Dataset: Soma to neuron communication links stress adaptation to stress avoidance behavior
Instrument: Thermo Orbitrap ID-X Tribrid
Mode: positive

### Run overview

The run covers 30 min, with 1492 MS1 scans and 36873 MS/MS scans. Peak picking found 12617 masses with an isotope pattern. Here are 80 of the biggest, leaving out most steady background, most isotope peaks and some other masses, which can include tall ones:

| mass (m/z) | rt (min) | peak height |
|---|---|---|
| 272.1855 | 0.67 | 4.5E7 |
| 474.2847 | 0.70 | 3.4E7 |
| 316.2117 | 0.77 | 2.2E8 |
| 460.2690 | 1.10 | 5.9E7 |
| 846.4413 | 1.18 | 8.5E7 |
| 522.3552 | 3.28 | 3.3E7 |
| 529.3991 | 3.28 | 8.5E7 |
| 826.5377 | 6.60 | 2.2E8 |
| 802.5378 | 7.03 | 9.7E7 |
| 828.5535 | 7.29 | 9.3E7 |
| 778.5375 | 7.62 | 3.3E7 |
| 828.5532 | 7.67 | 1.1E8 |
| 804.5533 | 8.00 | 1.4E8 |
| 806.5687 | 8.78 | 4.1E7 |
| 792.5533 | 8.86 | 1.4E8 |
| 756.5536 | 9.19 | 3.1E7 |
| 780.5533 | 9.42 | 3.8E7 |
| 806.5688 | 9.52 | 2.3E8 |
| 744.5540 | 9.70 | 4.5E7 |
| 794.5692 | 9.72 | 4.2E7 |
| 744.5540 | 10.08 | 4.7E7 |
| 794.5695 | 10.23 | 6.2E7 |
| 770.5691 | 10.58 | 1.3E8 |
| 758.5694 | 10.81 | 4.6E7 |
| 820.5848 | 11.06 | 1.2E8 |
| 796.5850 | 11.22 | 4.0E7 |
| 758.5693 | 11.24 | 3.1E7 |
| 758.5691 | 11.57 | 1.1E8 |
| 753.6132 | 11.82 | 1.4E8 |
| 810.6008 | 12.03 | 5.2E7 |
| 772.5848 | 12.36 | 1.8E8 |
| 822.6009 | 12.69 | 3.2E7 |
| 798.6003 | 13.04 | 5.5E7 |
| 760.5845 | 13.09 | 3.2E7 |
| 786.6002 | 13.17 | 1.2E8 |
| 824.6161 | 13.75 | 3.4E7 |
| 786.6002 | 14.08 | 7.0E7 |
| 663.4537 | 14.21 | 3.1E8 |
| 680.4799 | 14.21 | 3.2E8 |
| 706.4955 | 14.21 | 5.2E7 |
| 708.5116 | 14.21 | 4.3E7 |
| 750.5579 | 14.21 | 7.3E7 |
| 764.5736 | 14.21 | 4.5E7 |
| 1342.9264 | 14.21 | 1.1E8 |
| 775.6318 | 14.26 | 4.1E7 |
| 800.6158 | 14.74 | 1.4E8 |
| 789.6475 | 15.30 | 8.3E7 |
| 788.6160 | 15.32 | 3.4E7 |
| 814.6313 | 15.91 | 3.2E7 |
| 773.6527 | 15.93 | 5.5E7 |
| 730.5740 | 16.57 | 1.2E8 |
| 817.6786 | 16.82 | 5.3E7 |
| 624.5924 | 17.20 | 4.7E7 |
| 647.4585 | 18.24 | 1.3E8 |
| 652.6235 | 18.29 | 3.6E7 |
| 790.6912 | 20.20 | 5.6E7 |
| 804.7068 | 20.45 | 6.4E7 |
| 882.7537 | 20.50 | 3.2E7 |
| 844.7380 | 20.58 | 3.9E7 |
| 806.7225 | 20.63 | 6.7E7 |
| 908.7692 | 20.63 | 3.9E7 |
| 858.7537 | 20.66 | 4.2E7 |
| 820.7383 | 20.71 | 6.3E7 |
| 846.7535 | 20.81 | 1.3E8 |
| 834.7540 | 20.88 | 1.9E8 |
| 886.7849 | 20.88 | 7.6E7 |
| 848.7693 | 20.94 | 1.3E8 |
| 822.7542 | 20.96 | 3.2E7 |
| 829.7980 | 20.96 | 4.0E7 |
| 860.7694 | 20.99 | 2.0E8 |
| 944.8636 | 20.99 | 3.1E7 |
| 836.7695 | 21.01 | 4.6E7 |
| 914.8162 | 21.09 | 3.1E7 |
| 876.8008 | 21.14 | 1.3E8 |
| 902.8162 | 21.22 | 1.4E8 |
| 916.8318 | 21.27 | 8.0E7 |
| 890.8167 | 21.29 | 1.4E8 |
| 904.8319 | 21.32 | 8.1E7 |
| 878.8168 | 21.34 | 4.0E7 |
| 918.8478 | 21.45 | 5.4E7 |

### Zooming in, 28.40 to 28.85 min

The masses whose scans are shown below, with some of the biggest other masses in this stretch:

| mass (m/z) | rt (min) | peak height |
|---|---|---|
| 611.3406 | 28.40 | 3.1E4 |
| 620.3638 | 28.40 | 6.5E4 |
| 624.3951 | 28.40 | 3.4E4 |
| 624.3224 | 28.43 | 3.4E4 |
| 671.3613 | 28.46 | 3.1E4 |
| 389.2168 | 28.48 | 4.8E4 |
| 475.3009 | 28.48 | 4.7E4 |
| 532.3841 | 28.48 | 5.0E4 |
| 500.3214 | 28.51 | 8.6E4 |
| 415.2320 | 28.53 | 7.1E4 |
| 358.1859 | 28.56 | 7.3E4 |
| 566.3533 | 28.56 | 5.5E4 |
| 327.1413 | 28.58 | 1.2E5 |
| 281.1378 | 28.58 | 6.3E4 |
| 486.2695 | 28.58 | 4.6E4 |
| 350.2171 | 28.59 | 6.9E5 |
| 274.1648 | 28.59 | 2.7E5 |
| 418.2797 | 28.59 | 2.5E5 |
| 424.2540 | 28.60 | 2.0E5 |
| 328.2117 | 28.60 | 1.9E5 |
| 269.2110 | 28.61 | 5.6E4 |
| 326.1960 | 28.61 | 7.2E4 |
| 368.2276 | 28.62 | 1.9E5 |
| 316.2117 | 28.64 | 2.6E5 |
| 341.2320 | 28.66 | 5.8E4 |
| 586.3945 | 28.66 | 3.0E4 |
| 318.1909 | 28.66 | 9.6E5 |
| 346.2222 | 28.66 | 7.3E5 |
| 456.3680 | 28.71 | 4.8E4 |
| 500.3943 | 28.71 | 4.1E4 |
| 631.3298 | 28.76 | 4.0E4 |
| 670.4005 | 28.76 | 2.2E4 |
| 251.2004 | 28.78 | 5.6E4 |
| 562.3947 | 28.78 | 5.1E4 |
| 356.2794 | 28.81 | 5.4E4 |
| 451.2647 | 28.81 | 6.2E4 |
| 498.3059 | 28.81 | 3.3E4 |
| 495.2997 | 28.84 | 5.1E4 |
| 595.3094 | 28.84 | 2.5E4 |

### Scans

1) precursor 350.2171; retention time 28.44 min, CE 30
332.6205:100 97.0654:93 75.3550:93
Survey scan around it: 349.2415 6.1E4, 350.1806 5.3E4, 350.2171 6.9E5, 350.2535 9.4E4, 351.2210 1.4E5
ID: Ion formula probably C16H32NO7+. This scan alone may not settle the call. Much of the strong signal is not assigned to this ion.

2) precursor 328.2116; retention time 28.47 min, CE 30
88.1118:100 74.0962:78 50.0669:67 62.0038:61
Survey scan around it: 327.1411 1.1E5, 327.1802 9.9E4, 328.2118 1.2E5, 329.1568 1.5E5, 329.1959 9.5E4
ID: The ion is C17H30NO5+.
Peak formulas, by exact mass:
- 74.0962 C4H12N+
- 88.1118 C5H14N+

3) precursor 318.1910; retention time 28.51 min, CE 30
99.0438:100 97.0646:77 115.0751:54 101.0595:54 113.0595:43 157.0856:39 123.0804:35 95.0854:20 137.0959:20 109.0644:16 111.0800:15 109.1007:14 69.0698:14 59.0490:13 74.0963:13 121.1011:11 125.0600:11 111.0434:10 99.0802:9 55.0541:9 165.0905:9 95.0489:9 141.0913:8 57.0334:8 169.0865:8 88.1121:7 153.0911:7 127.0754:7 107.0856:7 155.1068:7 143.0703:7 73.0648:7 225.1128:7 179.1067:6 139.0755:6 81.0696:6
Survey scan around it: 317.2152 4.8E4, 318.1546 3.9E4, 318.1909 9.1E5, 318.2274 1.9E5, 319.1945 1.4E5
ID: The ion is C15H28NO6+.
Peak formulas, by exact mass:
- 55.0541 C4H7+
- 57.0334 C3H5O+
- 59.0490 C3H7O+
- 69.0698 C5H9+
- 73.0648 C4H9O+
- 81.0696 C6H9+
- 95.0489 C6H7O+
- 95.0854 C7H11+
- 97.0646 C6H9O+
- 99.0438 C5H7O2+
- 99.0802 C6H11O+
- 101.0595 C5H9O2+
- 107.0856 C8H11+
- 109.0644 C7H9O+
- 109.1007 C8H13+
- 111.0434 C6H7O2+
- 111.0800 C7H11O+
- 113.0595 C6H9O2+
- 115.0751 C6H11O2+
- 121.1011 C9H13+
- 123.0804 C8H11O+
- 125.0600 C7H9O2+
- 127.0754 C7H11O2+
- 137.0959 C9H13O+
- 139.0755 C8H11O2+
- 141.0913 C8H13O2+
- 143.0703 C7H11O3+
- 153.0911 C9H13O2+
- 155.1068 C9H15O2+
- 157.0856 C8H13O3+
- 165.0905 C10H13O2+
- 169.0865 C9H13O3+

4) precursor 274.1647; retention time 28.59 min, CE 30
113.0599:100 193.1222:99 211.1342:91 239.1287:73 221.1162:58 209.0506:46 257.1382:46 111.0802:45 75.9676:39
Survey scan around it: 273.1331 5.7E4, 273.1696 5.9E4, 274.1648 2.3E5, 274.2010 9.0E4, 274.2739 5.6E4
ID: Ion C13H24NO5+, likely [M+NH4]+ of C13H20O5; structure open.
Peak formulas, by exact mass:
- 111.0802 C7H11O+
- 113.0599 C6H9O2+
- 193.1222 C12H17O2+
- 221.1162 C13H17O3+ (2 H2O + NH3 lost)
- 257.1382 C13H21O5+ (NH3 lost)

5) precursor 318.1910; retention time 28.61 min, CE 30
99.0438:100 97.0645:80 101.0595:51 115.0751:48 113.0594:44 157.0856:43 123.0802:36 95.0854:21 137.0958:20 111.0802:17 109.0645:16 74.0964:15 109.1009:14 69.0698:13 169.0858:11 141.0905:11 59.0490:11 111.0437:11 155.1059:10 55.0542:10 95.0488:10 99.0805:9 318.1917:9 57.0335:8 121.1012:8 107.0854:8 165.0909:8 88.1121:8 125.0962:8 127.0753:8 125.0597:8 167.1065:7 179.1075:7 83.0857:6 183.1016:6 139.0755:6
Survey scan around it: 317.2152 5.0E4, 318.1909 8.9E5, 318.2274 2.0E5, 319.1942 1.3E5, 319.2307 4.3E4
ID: The ion is C15H28NO6+.
Peak formulas, by exact mass:
- 55.0542 C4H7+
- 57.0335 C3H5O+
- 59.0490 C3H7O+
- 69.0698 C5H9+
- 83.0857 C6H11+
- 95.0488 C6H7O+
- 95.0854 C7H11+
- 97.0645 C6H9O+
- 99.0438 C5H7O2+
- 99.0805 C6H11O+
- 101.0595 C5H9O2+
- 107.0854 C8H11+
- 109.0645 C7H9O+
- 109.1009 C8H13+
- 111.0437 C6H7O2+
- 111.0802 C7H11O+
- 113.0594 C6H9O2+
- 115.0751 C6H11O2+
- 121.1012 C9H13+
- 123.0802 C8H11O+
- 125.0597 C7H9O2+
- 125.0962 C8H13O+
- 127.0753 C7H11O2+
- 137.0958 C9H13O+
- 139.0755 C8H11O2+
- 141.0905 C8H13O2+
- 155.1059 C9H15O2+
- 157.0856 C8H13O3+
- 165.0909 C10H13O2+
- 167.1065 C10H15O2+
- 169.0858 C9H13O3+
- 183.1016 C10H15O3+
- 318.1917 C15H28NO6+ (precursor)

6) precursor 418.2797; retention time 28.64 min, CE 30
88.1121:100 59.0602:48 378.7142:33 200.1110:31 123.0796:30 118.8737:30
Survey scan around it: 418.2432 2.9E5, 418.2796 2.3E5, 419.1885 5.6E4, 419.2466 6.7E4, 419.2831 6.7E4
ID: Ion formula probably C21H40NO7+. This scan alone may not settle the call. Much of the strong signal is not assigned to this ion. The spectrum may be mixed.

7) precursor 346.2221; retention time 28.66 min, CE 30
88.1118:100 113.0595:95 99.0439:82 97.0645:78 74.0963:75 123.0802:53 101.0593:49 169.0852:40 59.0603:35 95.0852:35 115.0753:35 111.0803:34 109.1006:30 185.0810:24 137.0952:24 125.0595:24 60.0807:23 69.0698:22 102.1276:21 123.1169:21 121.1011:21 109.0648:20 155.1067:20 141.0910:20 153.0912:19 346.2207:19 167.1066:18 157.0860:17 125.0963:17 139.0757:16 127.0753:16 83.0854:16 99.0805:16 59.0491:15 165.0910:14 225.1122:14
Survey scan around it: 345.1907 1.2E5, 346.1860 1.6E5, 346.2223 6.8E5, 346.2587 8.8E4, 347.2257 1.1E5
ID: Ion formula probably C17H32NO6+. This scan alone may not settle the call.
Peak formulas, by exact mass:
- 59.0491 C3H7O+
- 60.0807 C3H10N+
- 69.0698 C5H9+
- 74.0963 C4H12N+
- 83.0854 C6H11+
- 88.1118 C5H14N+
- 95.0852 C7H11+
- 97.0645 C6H9O+
- 99.0439 C5H7O2+
- 99.0805 C6H11O+
- 101.0593 C5H9O2+
- 102.1276 C6H16N+
- 109.0648 C7H9O+
- 109.1006 C8H13+
- 111.0803 C7H11O+
- 113.0595 C6H9O2+
- 115.0753 C6H11O2+
- 121.1011 C9H13+
- 123.0802 C8H11O+
- 123.1169 C9H15+
- 125.0595 C7H9O2+
- 125.0963 C8H13O+
- 127.0753 C7H11O2+
- 137.0952 C9H13O+
- 139.0757 C8H11O2+
- 141.0910 C8H13O2+
- 153.0912 C9H13O2+
- 155.1067 C9H15O2+
- 157.0860 C8H13O3+
- 165.0910 C10H13O2+
- 167.1066 C10H15O2+
- 169.0852 C9H13O3+
- 185.0810 C9H13O4+
- 346.2207 C17H32NO6+ (precursor)
Possible structures for C17H28O6 [M+NH4]+ (probability):
- CCCCCCCCCCC(C(=O)O)C1(C(=O)O)CCC(=O)O1: 21%
- not listed: 79%

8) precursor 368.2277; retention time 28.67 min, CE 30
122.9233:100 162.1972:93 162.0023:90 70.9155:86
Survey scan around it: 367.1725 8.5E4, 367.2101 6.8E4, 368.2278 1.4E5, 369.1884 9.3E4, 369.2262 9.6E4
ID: Ion formula probably C16H34NO8+. This ion alone may not settle the call. Much of the strong signal is not assigned to this ion.

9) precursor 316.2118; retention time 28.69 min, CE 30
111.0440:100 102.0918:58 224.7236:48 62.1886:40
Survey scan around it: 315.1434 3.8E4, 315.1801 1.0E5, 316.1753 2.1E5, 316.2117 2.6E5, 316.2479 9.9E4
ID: Ion formula probably C16H30NO5+. This scan alone may not settle the call. The spectrum may be mixed.
Peak formulas, by exact mass:
- 102.0918 C5H12NO+
- 111.0440 C6H7O2+

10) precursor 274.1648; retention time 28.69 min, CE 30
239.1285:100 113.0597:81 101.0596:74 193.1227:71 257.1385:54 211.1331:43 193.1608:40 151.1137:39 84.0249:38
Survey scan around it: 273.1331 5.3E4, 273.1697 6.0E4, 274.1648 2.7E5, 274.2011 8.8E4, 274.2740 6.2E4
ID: Ion C13H24NO5+, likely [M+NH4]+ of C13H20O5; structure open.
Peak formulas, by exact mass:
- 101.0596 C5H9O2+
- 113.0597 C6H9O2+
- 193.1227 C12H17O2+
- 211.1331 C12H19O3+ (CH5NO2 lost)
- 257.1385 C13H21O5+ (NH3 lost)

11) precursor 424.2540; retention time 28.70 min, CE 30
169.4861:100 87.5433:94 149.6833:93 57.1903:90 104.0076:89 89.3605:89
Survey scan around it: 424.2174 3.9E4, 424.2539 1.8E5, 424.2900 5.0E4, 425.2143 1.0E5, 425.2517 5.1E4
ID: Ion formula probably C19H38NO9+. This ion alone may not settle the call. Much of the strong signal is not assigned to this ion.

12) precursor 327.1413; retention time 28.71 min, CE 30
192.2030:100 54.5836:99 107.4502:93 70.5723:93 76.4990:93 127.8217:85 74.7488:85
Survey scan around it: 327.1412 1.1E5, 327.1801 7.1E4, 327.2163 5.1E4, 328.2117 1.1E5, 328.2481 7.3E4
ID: Ion formula probably C14H24NaO7+. This ion alone may not settle the call. Much of the strong signal is not assigned to this ion. The spectrum may be mixed.

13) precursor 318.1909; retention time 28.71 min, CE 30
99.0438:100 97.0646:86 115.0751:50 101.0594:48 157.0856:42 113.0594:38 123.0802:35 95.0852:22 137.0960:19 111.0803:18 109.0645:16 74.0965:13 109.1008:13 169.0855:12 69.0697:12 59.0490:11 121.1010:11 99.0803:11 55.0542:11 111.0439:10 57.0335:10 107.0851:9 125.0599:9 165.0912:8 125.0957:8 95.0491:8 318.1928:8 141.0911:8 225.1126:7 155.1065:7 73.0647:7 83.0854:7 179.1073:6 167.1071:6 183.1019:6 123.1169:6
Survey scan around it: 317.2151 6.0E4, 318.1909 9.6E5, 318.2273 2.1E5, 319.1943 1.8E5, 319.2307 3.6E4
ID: The ion is C15H28NO6+.
Peak formulas, by exact mass:
- 55.0542 C4H7+
- 57.0335 C3H5O+
- 59.0490 C3H7O+
- 69.0697 C5H9+
- 73.0647 C4H9O+
- 83.0854 C6H11+
- 95.0491 C6H7O+
- 95.0852 C7H11+
- 97.0646 C6H9O+
- 99.0438 C5H7O2+
- 99.0803 C6H11O+
- 101.0594 C5H9O2+
- 107.0851 C8H11+
- 109.0645 C7H9O+
- 109.1008 C8H13+
- 111.0439 C6H7O2+
- 111.0803 C7H11O+
- 113.0594 C6H9O2+
- 115.0751 C6H11O2+
- 121.1010 C9H13+
- 123.0802 C8H11O+
- 123.1169 C9H15+
- 125.0599 C7H9O2+
- 125.0957 C8H13O+
- 137.0960 C9H13O+
- 141.0911 C8H13O2+
- 155.1065 C9H15O2+
- 157.0856 C8H13O3+
- 165.0912 C10H13O2+
- 167.1071 C10H15O2+
- 169.0855 C9H13O3+
- 183.1019 C10H15O3+
- 225.1126 C12H17O4+
- 318.1928 C15H28NO6+ (precursor)

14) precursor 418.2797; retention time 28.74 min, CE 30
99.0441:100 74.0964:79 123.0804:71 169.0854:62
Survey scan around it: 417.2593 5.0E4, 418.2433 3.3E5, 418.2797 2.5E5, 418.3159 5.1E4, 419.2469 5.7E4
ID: The ion is C21H40NO7+.
Peak formulas, by exact mass:
- 74.0964 C4H12N+
- 99.0441 C5H7O2+
- 123.0804 C8H11O+
- 169.0854 C9H13O3+

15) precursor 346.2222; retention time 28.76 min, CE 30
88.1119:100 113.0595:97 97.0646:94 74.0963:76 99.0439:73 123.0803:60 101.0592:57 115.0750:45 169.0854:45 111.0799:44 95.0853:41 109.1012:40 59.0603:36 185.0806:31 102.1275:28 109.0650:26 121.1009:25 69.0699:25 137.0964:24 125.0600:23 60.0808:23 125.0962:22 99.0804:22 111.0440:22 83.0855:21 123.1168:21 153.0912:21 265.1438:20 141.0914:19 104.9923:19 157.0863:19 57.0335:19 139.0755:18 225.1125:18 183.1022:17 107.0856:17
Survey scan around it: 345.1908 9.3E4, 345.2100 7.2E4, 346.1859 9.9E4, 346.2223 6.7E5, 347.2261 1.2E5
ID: Ion formula probably C17H32NO6+. This scan alone may not settle the call.
Peak formulas, by exact mass:
- 57.0335 C3H5O+
- 60.0808 C3H10N+
- 69.0699 C5H9+
- 74.0963 C4H12N+
- 83.0855 C6H11+
- 88.1119 C5H14N+
- 95.0853 C7H11+
- 97.0646 C6H9O+
- 99.0439 C5H7O2+
- 99.0804 C6H11O+
- 101.0592 C5H9O2+
- 102.1275 C6H16N+
- 107.0856 C8H11+
- 109.0650 C7H9O+
- 109.1012 C8H13+
- 111.0440 C6H7O2+
- 111.0799 C7H11O+
- 113.0595 C6H9O2+
- 115.0750 C6H11O2+
- 121.1009 C9H13+
- 123.0803 C8H11O+
- 123.1168 C9H15+
- 125.0600 C7H9O2+
- 125.0962 C8H13O+
- 137.0964 C9H13O+
- 139.0755 C8H11O2+
- 141.0914 C8H13O2+
- 153.0912 C9H13O2+
- 157.0863 C8H13O3+
- 169.0854 C9H13O3+
- 183.1022 C10H15O3+
- 185.0806 C9H13O4+
- 265.1438 C15H21O4+
Possible structures for C17H28O6 [M+NH4]+ (probability):
- CCCCCCCCCCC(C(=O)O)C1(C(=O)O)CCC(=O)O1: 21%
- not listed: 79%

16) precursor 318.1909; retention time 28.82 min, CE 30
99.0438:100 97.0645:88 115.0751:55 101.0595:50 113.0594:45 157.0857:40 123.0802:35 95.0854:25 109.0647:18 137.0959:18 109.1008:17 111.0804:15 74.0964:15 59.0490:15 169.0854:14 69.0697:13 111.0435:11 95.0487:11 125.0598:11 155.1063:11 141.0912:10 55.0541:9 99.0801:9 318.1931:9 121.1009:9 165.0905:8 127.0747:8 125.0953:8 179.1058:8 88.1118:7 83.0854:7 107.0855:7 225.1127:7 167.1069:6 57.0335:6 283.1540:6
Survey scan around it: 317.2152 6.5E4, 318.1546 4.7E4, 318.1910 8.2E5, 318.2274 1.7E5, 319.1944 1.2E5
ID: The ion is C15H28NO6+.
Peak formulas, by exact mass:
- 55.0541 C4H7+
- 57.0335 C3H5O+
- 59.0490 C3H7O+
- 69.0697 C5H9+
- 83.0854 C6H11+
- 95.0487 C6H7O+
- 95.0854 C7H11+
- 97.0645 C6H9O+
- 99.0438 C5H7O2+
- 99.0801 C6H11O+
- 101.0595 C5H9O2+
- 107.0855 C8H11+
- 109.0647 C7H9O+
- 109.1008 C8H13+
- 111.0435 C6H7O2+
- 111.0804 C7H11O+
- 113.0594 C6H9O2+
- 115.0751 C6H11O2+
- 121.1009 C9H13+
- 123.0802 C8H11O+
- 125.0598 C7H9O2+
- 125.0953 C8H13O+
- 127.0747 C7H11O2+
- 137.0959 C9H13O+
- 141.0912 C8H13O2+
- 155.1063 C9H15O2+
- 157.0857 C8H13O3+
- 165.0905 C10H13O2+
- 167.1069 C10H15O2+
- 169.0854 C9H13O3+
- 283.1540 C15H23O5+ (H2O + NH3 lost)
- 318.1931 C15H28NO6+ (precursor)

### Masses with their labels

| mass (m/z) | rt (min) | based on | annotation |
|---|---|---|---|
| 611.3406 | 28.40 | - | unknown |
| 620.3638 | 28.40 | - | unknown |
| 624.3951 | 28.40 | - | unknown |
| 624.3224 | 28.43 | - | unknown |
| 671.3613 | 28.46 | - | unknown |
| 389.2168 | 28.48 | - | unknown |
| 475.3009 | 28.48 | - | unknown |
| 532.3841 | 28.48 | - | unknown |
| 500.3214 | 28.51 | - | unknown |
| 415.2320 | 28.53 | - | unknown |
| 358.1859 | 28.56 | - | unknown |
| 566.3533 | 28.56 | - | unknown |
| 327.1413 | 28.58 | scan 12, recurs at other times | tentatively C14H24NaO7+ (the spectrum may be mixed) (perhaps background, or a peak's tail) |
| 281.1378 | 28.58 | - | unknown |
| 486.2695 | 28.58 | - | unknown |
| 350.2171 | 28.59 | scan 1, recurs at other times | tentatively C16H32NO7+ (the spectrum may be mixed) (perhaps background, or a peak's tail) |
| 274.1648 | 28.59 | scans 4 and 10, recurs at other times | probably C13H20O5 [M+NH4]+ (perhaps background, or a peak's tail) |
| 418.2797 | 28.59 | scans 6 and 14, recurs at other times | tentatively C21H40NO7+ (the spectrum may be mixed) (perhaps background, or a peak's tail) |
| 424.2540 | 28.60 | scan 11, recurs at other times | tentatively C19H38NO9+ (the spectrum may be mixed) (perhaps background, or a peak's tail) |
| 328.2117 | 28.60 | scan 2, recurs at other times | C17H30NO5+ (perhaps background, or a peak's tail) |
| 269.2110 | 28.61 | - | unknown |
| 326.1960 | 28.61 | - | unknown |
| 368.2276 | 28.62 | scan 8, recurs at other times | tentatively C16H34NO8+ (the spectrum may be mixed) (perhaps background, or a peak's tail) |
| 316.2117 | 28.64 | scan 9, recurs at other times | tentatively C16H30NO5+ (the spectrum may be mixed) (perhaps background, or a peak's tail) |
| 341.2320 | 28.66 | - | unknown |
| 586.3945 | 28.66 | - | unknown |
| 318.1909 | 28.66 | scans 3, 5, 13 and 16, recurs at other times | C15H28NO6+ (perhaps background, or a peak's tail) |
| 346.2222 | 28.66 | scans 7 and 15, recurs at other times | tentatively C17H32NO6+ (perhaps background, or a peak's tail) |
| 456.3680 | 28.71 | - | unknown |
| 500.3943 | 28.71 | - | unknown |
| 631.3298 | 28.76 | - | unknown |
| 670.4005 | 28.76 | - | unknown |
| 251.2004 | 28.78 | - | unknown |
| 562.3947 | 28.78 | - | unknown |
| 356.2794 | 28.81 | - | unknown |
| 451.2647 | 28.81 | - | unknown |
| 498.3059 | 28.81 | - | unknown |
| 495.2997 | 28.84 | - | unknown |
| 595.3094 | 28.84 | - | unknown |